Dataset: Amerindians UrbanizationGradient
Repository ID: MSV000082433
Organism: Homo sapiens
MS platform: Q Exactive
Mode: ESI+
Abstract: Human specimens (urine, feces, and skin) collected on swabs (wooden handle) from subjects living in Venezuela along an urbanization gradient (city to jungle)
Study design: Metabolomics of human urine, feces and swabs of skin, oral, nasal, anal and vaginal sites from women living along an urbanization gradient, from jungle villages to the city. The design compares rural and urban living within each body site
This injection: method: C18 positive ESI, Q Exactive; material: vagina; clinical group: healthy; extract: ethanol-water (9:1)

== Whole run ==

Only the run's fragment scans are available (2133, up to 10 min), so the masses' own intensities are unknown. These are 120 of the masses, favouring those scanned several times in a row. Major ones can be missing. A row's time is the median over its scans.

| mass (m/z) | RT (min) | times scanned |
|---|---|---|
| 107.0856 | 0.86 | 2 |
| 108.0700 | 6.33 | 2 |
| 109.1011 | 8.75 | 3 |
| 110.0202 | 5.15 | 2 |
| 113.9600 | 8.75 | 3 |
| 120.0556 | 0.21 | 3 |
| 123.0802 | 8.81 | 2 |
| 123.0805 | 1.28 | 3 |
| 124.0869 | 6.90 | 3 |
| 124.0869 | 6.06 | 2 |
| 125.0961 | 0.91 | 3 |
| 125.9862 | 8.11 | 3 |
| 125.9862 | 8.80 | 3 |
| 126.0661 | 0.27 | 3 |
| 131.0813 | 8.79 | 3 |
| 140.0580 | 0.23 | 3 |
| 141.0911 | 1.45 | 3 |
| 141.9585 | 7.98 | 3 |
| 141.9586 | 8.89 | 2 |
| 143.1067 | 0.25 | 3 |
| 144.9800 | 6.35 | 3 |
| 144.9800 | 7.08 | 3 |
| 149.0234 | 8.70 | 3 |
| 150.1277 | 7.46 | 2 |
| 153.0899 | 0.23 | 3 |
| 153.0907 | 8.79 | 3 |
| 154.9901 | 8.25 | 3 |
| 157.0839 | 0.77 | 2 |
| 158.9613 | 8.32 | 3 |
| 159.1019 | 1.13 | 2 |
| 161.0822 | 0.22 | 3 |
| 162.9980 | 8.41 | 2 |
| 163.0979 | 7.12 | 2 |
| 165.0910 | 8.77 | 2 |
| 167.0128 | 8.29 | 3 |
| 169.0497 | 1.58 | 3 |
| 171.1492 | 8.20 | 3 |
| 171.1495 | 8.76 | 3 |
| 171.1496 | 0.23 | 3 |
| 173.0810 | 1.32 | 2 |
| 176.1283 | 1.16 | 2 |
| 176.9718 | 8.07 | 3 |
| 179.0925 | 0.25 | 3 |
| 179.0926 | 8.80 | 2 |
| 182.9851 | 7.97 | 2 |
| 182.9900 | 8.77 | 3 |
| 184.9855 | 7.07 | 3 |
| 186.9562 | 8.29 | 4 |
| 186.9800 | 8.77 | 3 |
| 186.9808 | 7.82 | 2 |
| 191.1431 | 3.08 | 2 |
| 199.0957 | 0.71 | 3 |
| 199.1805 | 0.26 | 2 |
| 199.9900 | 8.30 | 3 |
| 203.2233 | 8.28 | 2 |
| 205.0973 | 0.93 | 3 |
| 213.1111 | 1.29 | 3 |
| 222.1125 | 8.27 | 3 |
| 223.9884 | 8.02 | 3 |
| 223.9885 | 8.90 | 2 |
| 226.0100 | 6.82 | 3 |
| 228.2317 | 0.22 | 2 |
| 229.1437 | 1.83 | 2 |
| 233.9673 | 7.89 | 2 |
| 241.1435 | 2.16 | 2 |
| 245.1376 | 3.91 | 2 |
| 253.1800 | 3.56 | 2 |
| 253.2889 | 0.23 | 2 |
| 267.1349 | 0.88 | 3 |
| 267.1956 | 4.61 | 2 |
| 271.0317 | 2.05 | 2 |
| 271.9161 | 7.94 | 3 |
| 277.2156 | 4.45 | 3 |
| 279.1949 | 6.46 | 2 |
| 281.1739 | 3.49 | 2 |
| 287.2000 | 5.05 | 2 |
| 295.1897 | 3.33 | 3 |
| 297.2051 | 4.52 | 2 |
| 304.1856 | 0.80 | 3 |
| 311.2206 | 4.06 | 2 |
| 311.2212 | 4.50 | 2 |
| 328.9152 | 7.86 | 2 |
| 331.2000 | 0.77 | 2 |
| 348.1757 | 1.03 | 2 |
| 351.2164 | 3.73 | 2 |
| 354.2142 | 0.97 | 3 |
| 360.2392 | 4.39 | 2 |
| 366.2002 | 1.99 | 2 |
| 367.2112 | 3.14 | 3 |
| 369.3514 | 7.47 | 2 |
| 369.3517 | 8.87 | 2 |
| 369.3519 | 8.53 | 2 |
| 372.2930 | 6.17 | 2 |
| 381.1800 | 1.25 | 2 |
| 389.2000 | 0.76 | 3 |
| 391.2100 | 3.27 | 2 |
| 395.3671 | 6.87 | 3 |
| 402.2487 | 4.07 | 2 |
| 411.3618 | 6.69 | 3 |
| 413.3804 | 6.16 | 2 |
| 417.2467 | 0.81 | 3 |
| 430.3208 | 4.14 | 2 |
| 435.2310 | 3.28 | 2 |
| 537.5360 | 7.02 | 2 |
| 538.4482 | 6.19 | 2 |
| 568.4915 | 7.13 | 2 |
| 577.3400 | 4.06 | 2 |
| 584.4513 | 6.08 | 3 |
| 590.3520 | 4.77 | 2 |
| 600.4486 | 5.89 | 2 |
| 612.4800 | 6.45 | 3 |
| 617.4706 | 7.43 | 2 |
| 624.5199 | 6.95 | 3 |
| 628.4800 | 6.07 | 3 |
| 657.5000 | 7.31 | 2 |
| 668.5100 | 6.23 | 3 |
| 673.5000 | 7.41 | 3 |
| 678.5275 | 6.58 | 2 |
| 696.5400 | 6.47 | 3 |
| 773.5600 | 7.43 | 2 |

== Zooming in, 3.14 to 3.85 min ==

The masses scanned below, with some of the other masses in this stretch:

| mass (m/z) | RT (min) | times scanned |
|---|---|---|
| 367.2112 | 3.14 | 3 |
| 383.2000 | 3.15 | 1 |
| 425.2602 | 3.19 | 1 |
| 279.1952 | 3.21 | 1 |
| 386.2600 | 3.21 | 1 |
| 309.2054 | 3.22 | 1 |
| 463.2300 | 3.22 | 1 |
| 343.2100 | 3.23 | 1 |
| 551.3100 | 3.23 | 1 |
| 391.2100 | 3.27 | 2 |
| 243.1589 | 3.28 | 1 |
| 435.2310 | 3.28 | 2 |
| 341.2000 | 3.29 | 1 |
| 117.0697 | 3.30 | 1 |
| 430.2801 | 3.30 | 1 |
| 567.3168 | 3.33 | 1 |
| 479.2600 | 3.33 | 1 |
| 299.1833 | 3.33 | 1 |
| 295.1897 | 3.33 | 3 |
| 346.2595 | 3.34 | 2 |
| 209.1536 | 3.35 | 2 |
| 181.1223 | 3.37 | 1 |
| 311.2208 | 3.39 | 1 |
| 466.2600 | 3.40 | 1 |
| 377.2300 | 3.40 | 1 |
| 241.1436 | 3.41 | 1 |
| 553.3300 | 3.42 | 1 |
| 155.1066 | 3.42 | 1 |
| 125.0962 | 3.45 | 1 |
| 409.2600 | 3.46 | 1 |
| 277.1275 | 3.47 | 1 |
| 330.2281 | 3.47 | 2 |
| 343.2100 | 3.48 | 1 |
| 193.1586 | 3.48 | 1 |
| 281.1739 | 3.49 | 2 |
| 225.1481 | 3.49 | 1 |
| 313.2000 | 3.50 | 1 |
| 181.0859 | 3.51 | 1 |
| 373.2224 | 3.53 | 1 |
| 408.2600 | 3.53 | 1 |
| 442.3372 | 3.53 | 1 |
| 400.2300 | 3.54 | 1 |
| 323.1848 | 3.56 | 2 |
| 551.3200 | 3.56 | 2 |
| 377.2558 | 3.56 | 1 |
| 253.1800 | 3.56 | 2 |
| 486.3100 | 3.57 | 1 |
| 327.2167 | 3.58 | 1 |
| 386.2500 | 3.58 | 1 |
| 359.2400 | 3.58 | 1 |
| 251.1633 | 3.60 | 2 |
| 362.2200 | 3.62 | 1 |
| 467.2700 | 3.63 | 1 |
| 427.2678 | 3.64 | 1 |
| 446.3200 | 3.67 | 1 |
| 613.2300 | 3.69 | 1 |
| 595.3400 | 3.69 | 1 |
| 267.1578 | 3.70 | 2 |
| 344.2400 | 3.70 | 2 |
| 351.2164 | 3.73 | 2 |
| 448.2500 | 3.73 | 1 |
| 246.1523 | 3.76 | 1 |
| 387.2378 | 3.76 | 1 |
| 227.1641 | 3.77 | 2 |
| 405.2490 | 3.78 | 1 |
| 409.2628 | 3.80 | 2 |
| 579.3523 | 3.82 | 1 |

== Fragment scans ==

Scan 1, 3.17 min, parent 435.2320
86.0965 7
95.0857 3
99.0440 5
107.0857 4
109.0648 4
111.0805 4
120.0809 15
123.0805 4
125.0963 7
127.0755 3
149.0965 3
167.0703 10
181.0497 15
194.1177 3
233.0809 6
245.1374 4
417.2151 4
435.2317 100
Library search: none. No confident formula. Small ions: 149.0965 C10H13O+, 120.0809 C8H10N+, 107.0857 C8H11+, 95.0857 C7H11+, 86.0965 C5H12N+.

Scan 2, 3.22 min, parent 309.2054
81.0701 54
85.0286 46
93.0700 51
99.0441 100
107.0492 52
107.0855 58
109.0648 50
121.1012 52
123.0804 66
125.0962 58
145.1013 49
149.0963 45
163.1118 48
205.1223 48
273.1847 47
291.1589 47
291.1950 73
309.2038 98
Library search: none. Formula candidates: C18H29O4+, score 0.90. If C18H29O4+: fragments: 291.1950 C18H27O3+, 273.1847 C18H25O2+, 205.1223 C13H17O2+, 163.1118 C11H15O+, 149.0963 C10H13O+, 145.1013 C11H13+, 109.0648 C7H9O+, 107.0855 C8H11+, 107.0492 C7H7O+, 99.0441 C5H7O2+, 93.0700 C7H9+, 85.0286 C4H5O2+, 81.0701 C6H9+. Mass differences fit H2O to 291.1950, 2 H2O to 273.1847.

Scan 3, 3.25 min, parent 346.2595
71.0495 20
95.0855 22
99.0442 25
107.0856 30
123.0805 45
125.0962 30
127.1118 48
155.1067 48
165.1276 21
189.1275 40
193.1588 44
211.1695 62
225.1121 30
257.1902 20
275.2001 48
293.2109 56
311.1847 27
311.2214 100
C18H36NO5+; most likely C18H32O5 as [M+NH4]+. No structure assigned. Estimated probability 0.90.
Peaks: 311.2214 C18H31O4+ (loss of H2O + NH3); 293.2109 C18H29O3+ (loss of 2 H2O + NH3); 275.2001 C18H27O2+; 257.1902 C18H25O+; 211.1695 C13H23O2+ (loss of C5H13NO3); 189.1275 C13H17O+; 165.1276 C11H17O+; 155.1067 C9H15O2+ (loss of C9H21NO3); 127.1118 C8H15O+; 107.0856 C8H11+; 99.0442 C5H7O2+; 95.0855 C7H11+; 71.0495 C4H7O+

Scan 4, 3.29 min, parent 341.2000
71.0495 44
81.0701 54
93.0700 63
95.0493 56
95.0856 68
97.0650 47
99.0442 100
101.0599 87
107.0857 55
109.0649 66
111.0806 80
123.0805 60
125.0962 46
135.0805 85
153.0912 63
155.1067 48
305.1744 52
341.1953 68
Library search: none. No confident formula. Small ions: 107.0857 C8H11+, 101.0599 C5H9O2+, 95.0856 C7H11+, 93.0700 C7H9+, 81.0701 C6H9+, 71.0495 C4H7O+.

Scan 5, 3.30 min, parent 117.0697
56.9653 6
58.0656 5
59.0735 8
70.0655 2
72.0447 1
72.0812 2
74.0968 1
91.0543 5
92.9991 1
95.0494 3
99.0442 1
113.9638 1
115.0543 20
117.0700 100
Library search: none. No confident formula. Small ions: 115.0543 C9H7+, 91.0543 C7H7+.

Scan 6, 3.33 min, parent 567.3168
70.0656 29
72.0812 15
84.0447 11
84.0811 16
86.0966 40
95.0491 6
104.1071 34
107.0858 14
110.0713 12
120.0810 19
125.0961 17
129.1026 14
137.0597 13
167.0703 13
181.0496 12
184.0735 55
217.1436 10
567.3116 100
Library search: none. No confident formula. Small ions: 129.1026 C6H13N2O+, 120.0810 C8H10N+, 107.0858 C8H11+, 104.1071 C5H14NO+, 86.0966 C5H12N+, 84.0811 C5H10N+, 84.0447 C4H6NO+, 72.0812 C4H10N+, 70.0656 C4H8N+.

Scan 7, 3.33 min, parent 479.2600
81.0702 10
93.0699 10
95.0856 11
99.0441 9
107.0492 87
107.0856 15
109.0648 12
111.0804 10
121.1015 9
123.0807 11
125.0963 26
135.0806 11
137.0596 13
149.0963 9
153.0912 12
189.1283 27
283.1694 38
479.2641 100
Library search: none. Formula candidates: C21H39N2O10+, score 0.61. If C21H39N2O10+: fragments: 283.1694 C19H23O2+, 189.1283 C13H17O+, 153.0912 C9H13O2+, 149.0963 C10H13O+, 137.0596 C8H9O2+, 135.0806 C9H11O+, 111.0804 C7H11O+, 109.0648 C7H9O+, 107.0856 C8H11+, 107.0492 C7H7O+, 99.0441 C5H7O2+, 95.0856 C7H11+, 93.0699 C7H9+, 81.0702 C6H9+.

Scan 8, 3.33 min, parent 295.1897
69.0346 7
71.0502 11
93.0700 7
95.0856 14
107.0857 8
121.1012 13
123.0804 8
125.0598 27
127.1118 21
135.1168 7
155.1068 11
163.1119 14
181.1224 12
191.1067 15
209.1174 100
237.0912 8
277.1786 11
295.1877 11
C17H27O4+; most likely C17H26O4 as [M+H]+. No structure assigned. Estimated probability 0.89.
Peaks: 295.1877 C17H27O4+ (precursor); 277.1786 C17H25O3+ (loss of H2O); 209.1174 C12H17O3+ (loss of C5H10O); 191.1067 C12H15O2+ (loss of C5H12O2); 181.1224 C11H17O2+ (loss of C6H10O2); 163.1119 C11H15O+ (loss of C6H12O3); 155.1068 C9H15O2+ (loss of C8H12O2); 135.1168 C10H15+ (loss of C7H12O4); 127.1118 C8H15O+ (loss of C9H12O3); 125.0598 C7H9O2+ (loss of C10H18O2); 107.0857 C8H11+ (loss of C9H16O4); 95.0856 C7H11+; 93.0700 C7H9+

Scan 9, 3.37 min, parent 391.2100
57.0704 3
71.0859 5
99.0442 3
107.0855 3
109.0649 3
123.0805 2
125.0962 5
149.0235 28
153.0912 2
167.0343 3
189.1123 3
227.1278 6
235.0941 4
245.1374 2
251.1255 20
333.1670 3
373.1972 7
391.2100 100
C20H32NaO6+; most likely C20H32O6 as [M+Na]+. No structure assigned. Estimated probability 0.75.
Peaks: 391.2100 C20H32NaO6+ (precursor); 373.1972 C20H30NaO5+ (loss of H2O); 333.1670 C17H26NaO5+ (loss of C3H6O); 251.1255 C12H20NaO4+ (loss of C8H12O2); 235.0941 C11H16NaO4+ (loss of C9H16O2); 227.1278 C12H19O4+ (loss of C8H13NaO2); 189.1123 C9H17O4+; 167.0343 C8H7O4+; 153.0912 C9H13O2+; 149.0235 C8H5O3+; 109.0649 C7H9O+; 107.0855 C8H11+; 99.0442 C5H7O2+; 71.0859 C5H11+; 57.0704 C4H9+

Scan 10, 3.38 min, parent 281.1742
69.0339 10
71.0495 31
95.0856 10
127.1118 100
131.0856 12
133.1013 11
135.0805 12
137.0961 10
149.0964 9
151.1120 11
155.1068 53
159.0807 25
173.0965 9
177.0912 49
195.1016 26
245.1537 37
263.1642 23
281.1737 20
The ion is C16H25O4+. Estimated probability 0.99.
Peaks: 281.1737 C16H25O4+ (precursor); 263.1642 C16H23O3+ (loss of H2O); 245.1537 C16H21O2+ (loss of 2 H2O); 195.1016 C11H15O3+ (loss of C5H10O); 177.0912 C11H13O2+ (loss of C5H12O2); 155.1068 C9H15O2+ (loss of C7H10O2); 151.1120 C10H15O+ (loss of C6H10O3); 149.0964 C10H13O+ (loss of C6H12O3); 137.0961 C9H13O+ (loss of C7H12O3); 135.0805 C9H11O+ (loss of C7H14O3); 131.0856 C10H11+ (loss of C6H14O4); 127.1118 C8H15O+ (loss of C8H10O3); 95.0856 C7H11+ (loss of C9H14O4); 71.0495 C4H7O+; 69.0339 C4H5O+

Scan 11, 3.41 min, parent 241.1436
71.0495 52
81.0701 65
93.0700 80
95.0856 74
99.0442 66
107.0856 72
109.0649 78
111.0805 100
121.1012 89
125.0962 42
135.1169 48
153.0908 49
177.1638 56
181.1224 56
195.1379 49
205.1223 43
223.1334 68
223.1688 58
The ion is C13H21O4+. Estimated probability 0.98.
Peaks: 223.1334 C13H19O3+ (loss of H2O); 205.1223 C13H17O2+ (loss of 2 H2O); 195.1379 C12H19O2+ (loss of CH2O2); 181.1224 C11H17O2+ (loss of C2H4O2); 153.0908 C9H13O2+ (loss of C4H8O2); 135.1169 C10H15+ (loss of C3H6O4); 111.0805 C7H11O+ (loss of C6H10O3); 109.0649 C7H9O+ (loss of C6H12O3); 107.0856 C8H11+ (loss of C5H10O4); 99.0442 C5H7O2+ (loss of C8H14O2); 95.0856 C7H11+ (loss of C6H10O4); 93.0700 C7H9+ (loss of C6H12O4); 81.0701 C6H9+ (loss of C7H12O4); 71.0495 C4H7O+ (loss of C9H14O3)

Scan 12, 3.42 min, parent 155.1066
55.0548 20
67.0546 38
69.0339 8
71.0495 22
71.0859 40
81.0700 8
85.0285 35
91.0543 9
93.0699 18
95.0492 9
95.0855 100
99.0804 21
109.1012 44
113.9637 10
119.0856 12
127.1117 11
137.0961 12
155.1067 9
The ion is C9H15O2+. Estimated probability 1.00.
Peaks: 155.1067 C9H15O2+ (precursor); 137.0961 C9H13O+ (loss of H2O); 127.1117 C8H15O+ (loss of CO); 119.0856 C9H11+ (loss of 2 H2O); 109.1012 C8H13+ (loss of CH2O2); 99.0804 C6H11O+ (loss of C3H4O); 95.0855 C7H11+ (loss of C2H4O2); 95.0492 C6H7O+ (loss of C3H8O); 93.0699 C7H9+ (loss of C2H6O2); 91.0543 C7H7+; 85.0285 C4H5O2+ (loss of C5H10); 81.0700 C6H9+ (loss of C3H6O2); 71.0859 C5H11+ (loss of C4H4O2); 71.0495 C4H7O+ (loss of C5H8O); 69.0339 C4H5O+ (loss of C5H10O); 67.0546 C5H7+ (loss of C4H8O2); 55.0548 C4H7+ (loss of C5H8O2)

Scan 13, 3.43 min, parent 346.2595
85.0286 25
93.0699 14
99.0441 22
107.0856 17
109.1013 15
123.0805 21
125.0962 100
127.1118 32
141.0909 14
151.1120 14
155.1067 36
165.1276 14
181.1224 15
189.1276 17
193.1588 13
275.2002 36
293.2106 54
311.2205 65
C18H36NO5+; most likely C18H32O5 as [M+NH4]+. No structure assigned. Estimated probability 0.88.
Peaks: 311.2205 C18H31O4+ (loss of H2O + NH3); 293.2106 C18H29O3+ (loss of 2 H2O + NH3); 275.2002 C18H27O2+; 189.1276 C13H17O+; 181.1224 C11H17O2+; 165.1276 C11H17O+; 155.1067 C9H15O2+ (loss of C9H21NO3); 151.1120 C10H15O+; 141.0909 C8H13O2+; 127.1118 C8H15O+; 109.1013 C8H13+; 107.0856 C8H11+; 99.0441 C5H7O2+; 93.0699 C7H9+; 85.0286 C4H5O2+

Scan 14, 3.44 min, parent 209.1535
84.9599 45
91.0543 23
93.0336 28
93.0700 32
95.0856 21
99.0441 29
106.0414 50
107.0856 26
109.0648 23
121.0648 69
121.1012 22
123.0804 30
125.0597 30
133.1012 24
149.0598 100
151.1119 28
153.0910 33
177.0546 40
C13H21O2+; most likely C13H20O2 as [M+H]+. No structure assigned. Estimated probability 0.82.
Peaks: 153.0910 C9H13O2+ (loss of C4H8); 151.1119 C10H15O+ (loss of C3H6O); 125.0597 C7H9O2+ (loss of C6H12); 121.0648 C8H9O+ (loss of C5H12O); 109.0648 C7H9O+ (loss of C6H12O); 107.0856 C8H11+ (loss of C5H10O2); 106.0414 C7H6O+•; 99.0441 C5H7O2+ (loss of C8H14); 95.0856 C7H11+ (loss of C6H10O2); 93.0700 C7H9+ (loss of C6H12O2); 93.0336 C6H5O+ (loss of C7H16O); 91.0543 C7H7+ (loss of C6H14O2)

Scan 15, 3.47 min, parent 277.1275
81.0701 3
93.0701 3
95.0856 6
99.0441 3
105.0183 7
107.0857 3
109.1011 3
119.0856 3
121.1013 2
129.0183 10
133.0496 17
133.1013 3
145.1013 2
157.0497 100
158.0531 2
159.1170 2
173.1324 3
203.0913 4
[M+H]+ of C12H20O7; probably Triethyl citrate, CCOC(=O)CC(O)(CC(=O)OCC)C(=O)OCC or a near isomer. Estimated probability 0.71.
Ranked candidates for C12H20O7 [M+H]+: Triethyl citrate, CCOC(=O)CC(O)(CC(=O)OCC)C(=O)OCC, p=0.35; not listed, p=0.65
Peaks: 157.0497 C7H9O4+ (loss of C5H12O3); 133.0496 C5H9O4+ (loss of C7H12O3); 129.0183 C5H5O4+ (loss of C7H16O3); 105.0183 C3H5O4+ (loss of C9H16O3); 95.0856 C7H11+ (loss of C5H10O7)

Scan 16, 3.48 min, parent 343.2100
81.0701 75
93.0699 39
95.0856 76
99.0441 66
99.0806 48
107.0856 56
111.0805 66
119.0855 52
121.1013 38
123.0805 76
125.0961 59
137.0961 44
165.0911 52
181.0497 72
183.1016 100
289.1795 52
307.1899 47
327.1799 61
The ion is C18H31O6+. Another ion of the same compound would help confirm this. Estimated probability 0.93.
Peaks: 327.1799 C17H27O6+ (loss of CH4); 307.1899 C18H27O4+ (loss of 2 H2O); 289.1795 C18H25O3+ (loss of 3 H2O); 183.1016 C10H15O3+ (loss of C8H16O3); 181.0497 C9H9O4+; 165.0911 C10H13O2+ (loss of C8H18O4); 137.0961 C9H13O+; 119.0855 C9H11+; 111.0805 C7H11O+; 107.0856 C8H11+; 99.0806 C6H11O+; 99.0441 C5H7O2+; 95.0856 C7H11+; 93.0699 C7H9+; 81.0701 C6H9+

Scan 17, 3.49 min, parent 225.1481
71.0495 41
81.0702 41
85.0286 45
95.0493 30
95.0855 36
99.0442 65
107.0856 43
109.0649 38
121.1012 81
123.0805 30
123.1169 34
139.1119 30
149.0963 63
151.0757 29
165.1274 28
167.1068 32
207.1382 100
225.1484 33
C13H21O3+; most likely C13H20O3 as [M+H]+. No structure assigned. Estimated probability 0.79.
Peaks: 225.1484 C13H21O3+ (precursor); 207.1382 C13H19O2+ (loss of H2O); 167.1068 C10H15O2+ (loss of C3H6O); 165.1274 C11H17O+ (loss of C2H4O2); 151.0757 C9H11O2+ (loss of C4H10O); 149.0963 C10H13O+ (loss of C3H8O2); 139.1119 C9H15O+ (loss of C4H6O2); 123.1169 C9H15+ (loss of C4H6O3); 109.0649 C7H9O+ (loss of C6H12O2); 107.0856 C8H11+ (loss of C5H10O3); 99.0442 C5H7O2+ (loss of C8H14O); 95.0855 C7H11+ (loss of C6H10O3); 95.0493 C6H7O+ (loss of C7H14O2); 85.0286 C4H5O2+ (loss of C9H16O); 81.0702 C6H9+ (loss of C7H12O3); 71.0495 C4H7O+ (loss of C9H14O2)

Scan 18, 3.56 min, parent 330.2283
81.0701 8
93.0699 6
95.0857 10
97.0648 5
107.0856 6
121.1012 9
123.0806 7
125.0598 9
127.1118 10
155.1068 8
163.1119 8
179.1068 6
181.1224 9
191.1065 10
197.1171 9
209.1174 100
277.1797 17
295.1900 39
C17H32NO5+; most likely C17H28O5 as [M+NH4]+. No structure assigned. Some main peaks are unassigned, so the spectrum may be mixed.

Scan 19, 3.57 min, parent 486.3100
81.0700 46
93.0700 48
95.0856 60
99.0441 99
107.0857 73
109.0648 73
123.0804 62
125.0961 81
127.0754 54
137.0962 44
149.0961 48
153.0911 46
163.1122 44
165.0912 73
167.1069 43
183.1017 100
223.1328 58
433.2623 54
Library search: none. No confident formula. Small ions: 163.1122 C11H15O+, 107.0857 C8H11+, 95.0856 C7H11+, 93.0700 C7H9+, 81.0700 C6H9+.

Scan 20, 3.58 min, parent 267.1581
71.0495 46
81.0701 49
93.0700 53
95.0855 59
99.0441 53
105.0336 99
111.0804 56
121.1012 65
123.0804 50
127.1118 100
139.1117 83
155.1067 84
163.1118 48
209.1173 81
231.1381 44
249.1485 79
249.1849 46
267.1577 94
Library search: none. No confident formula. Mass differences fit H2O to 249.1485, 2 H2O to 231.1381. Small ions: 95.0855 C7H11+, 93.0700 C7H9+, 81.0701 C6H9+, 71.0495 C4H7O+.

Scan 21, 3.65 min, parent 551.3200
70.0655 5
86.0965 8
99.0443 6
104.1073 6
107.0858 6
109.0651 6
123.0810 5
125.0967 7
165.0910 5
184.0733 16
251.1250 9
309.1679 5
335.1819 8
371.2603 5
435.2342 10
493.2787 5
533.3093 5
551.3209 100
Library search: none. No confident formula. Mass differences fit H2O to 533.3093. Small ions: 109.0651 C7H9O+, 107.0858 C8H11+, 104.1073 C5H14NO+, 99.0443 C5H7O2+, 86.0965 C5H12N+, 70.0655 C4H8N+.

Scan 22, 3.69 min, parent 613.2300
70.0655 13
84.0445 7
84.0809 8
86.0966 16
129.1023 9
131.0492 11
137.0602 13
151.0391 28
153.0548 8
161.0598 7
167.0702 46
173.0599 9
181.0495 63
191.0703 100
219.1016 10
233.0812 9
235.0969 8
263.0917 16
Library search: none. No confident formula. Small ions: 86.0966 C5H12N+, 84.0809 C5H10N+, 84.0445 C4H6NO+, 70.0655 C4H8N+.

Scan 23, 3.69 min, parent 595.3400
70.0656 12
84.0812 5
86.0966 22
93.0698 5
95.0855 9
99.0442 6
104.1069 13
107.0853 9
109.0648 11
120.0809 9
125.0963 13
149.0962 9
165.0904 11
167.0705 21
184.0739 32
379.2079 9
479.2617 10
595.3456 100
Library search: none. No confident formula. Small ions: 120.0809 C8H10N+, 107.0853 C8H11+, 104.1069 C5H14NO+, 95.0855 C7H11+, 93.0698 C7H9+, 86.0966 C5H12N+, 84.0812 C5H10N+, 70.0656 C4H8N+.

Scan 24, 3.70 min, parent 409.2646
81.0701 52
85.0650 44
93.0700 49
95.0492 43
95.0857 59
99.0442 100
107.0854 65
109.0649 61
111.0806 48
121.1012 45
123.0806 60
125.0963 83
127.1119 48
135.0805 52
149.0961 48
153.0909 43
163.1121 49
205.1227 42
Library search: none. No confident formula. Small ions: 163.1121 C11H15O+, 107.0854 C8H11+, 95.0857 C7H11+, 93.0700 C7H9+, 85.0650 C5H9O+, 81.0701 C6H9+.

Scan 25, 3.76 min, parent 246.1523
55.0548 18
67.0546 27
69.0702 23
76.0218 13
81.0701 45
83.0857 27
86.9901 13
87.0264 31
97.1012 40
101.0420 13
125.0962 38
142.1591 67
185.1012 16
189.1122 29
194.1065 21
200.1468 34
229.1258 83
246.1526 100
[M+H]+ of C12H23NO2S; best candidate, uncertain: 2-octyl-1,3-thiazolidine-4-carboxylic acid, CCCCCCCCC1NC(C(=O)O)CS1. Estimated probability 0.67. Likely class: Carboxylic acids and derivatives.
Ranked candidates for C12H23NO2S [M+H]+: 2-octyl-1,3-thiazolidine-4-carboxylic acid, CCCCCCCCC1NC(C(=O)O)CS1, p=0.67; not listed, p=0.33
Peaks: 246.1526 C12H24NO2S+ (precursor); 229.1258 C12H21O2S+ (loss of NH3); 200.1468 C11H22NS+ (loss of CH2O2); 142.1591 C9H20N+ (loss of C3H4O2S); 101.0420 C5H9S+ (loss of C7H15NO2); 97.1012 C7H13+ (loss of C5H11NO2S); 87.0264 C4H7S+ (loss of C8H17NO2); 86.9901 C3H3OS+ (loss of C9H21NO); 83.0857 C6H11+ (loss of C6H13NO2S); 81.0701 C6H9+ (loss of C6H15NO2S); 76.0218 C2H6NS+ (loss of C10H18O2); 69.0702 C5H9+ (loss of C7H15NO2S); 67.0546 C5H7+ (loss of C7H17NO2S); 55.0548 C4H7+ (loss of C8H17NO2S)

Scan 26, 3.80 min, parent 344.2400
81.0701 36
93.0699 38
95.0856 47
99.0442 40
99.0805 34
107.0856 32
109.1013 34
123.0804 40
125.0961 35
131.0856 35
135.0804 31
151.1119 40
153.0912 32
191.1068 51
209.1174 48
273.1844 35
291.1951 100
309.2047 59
Best ion formula, uncertain: C16H35NNaO5+. Another ion of the same compound would help confirm this. Estimated probability 0.85.
Peaks: 153.0912 C9H13O2+; 151.1119 C10H15O+; 135.0804 C9H11O+; 131.0856 C10H11+; 109.1013 C8H13+; 107.0856 C8H11+; 99.0805 C6H11O+; 99.0442 C5H7O2+; 95.0856 C7H11+; 93.0699 C7H9+; 81.0701 C6H9+

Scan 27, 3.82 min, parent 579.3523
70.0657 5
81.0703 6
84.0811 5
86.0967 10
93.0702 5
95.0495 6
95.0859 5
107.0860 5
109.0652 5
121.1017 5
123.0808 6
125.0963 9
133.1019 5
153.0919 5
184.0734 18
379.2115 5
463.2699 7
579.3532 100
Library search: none. No confident formula. Small ions: 153.0919 C9H13O2+, 109.0652 C7H9O+, 107.0860 C8H11+, 95.0859 C7H11+, 95.0495 C6H7O+, 93.0702 C7H9+, 86.0967 C5H12N+, 84.0811 C5H10N+, 81.0703 C6H9+, 70.0657 C4H8N+.

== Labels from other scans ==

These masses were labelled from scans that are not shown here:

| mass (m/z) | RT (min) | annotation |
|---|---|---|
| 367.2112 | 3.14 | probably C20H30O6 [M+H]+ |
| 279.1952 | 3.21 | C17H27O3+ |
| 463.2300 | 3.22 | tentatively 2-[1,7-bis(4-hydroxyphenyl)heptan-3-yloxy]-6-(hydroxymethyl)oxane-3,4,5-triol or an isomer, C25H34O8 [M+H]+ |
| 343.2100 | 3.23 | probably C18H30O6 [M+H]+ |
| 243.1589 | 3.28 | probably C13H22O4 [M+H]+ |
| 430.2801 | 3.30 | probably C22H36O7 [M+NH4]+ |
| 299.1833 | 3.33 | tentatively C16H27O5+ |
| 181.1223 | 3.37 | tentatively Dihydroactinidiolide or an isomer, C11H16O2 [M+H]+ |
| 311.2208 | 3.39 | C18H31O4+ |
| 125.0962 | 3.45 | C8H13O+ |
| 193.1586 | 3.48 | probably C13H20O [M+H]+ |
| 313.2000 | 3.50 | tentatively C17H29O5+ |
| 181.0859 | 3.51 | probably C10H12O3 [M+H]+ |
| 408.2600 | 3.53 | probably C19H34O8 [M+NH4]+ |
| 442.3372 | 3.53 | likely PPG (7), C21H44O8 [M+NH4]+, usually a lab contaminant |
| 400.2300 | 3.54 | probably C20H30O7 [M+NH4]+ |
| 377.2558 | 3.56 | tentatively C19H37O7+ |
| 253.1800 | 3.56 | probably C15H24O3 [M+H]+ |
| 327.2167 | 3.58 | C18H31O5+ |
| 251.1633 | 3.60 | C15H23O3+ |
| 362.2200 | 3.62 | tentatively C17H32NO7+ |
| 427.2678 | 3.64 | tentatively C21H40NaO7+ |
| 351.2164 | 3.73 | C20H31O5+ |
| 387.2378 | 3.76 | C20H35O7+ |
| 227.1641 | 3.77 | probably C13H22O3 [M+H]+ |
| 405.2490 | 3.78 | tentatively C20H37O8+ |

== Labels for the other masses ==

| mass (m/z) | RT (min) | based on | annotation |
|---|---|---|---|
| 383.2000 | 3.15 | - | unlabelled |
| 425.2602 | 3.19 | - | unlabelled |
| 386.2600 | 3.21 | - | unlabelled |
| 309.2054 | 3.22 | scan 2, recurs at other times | unlabelled (perhaps background, or a peak's tail) |
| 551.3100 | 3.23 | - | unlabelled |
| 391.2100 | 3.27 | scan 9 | probably C20H32O6 [M+Na]+ |
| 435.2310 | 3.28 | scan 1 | unlabelled |
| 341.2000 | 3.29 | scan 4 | unlabelled |
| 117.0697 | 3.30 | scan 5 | unlabelled |
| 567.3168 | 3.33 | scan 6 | unlabelled |
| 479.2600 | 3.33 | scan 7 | unlabelled |
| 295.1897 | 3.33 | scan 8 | probably C17H26O4 [M+H]+ |
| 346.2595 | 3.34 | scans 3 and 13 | probably C18H32O5 [M+NH4]+ |
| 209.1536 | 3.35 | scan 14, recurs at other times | probably C13H20O2 [M+H]+ (perhaps background, or a peak's tail) |
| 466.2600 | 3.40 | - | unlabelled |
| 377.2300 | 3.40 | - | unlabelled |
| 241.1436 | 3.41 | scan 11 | C13H21O4+ |
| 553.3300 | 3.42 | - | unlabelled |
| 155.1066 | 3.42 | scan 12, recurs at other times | C9H15O2+ (perhaps background, or a peak's tail) |
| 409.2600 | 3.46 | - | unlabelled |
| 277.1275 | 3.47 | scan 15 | likely Triethyl citrate or an isomer, C12H20O7 [M+H]+, usually a lab contaminant |
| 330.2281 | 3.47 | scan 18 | probably C17H28O5 [M+NH4]+ (the spectrum may be mixed) |
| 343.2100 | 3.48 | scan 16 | probably C18H31O6+ |
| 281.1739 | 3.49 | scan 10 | C16H25O4+ |
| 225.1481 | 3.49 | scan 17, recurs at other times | probably C13H20O3 [M+H]+ (perhaps background, or a peak's tail) |
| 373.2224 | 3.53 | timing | probably [M+H-H2O]+ of the molecule that gives 408.2600 (C19H34O8) |
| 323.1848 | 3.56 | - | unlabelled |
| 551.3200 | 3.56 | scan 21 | unlabelled |
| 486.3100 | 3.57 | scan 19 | unlabelled |
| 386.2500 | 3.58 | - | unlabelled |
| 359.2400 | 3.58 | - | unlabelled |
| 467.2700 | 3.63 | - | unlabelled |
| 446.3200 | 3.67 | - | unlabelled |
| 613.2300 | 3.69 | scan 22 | unlabelled |
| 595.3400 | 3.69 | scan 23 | unlabelled |
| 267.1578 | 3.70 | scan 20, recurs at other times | unlabelled (perhaps background, or a peak's tail) |
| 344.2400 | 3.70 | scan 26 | tentatively C16H35NNaO5+ |
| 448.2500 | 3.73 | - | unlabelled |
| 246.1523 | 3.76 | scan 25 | tentatively 2-octyl-1,3-thiazolidine-4-carboxylic acid, C12H23NO2S [M+H]+ |
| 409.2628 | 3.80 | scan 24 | unlabelled |
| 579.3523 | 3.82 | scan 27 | unlabelled |

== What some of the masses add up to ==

- At 3.53 min, 2 masses probably come from one molecule, C19H34O8: 408.2600 [M+NH4]+ and 373.2224 [M+H-H2O]+.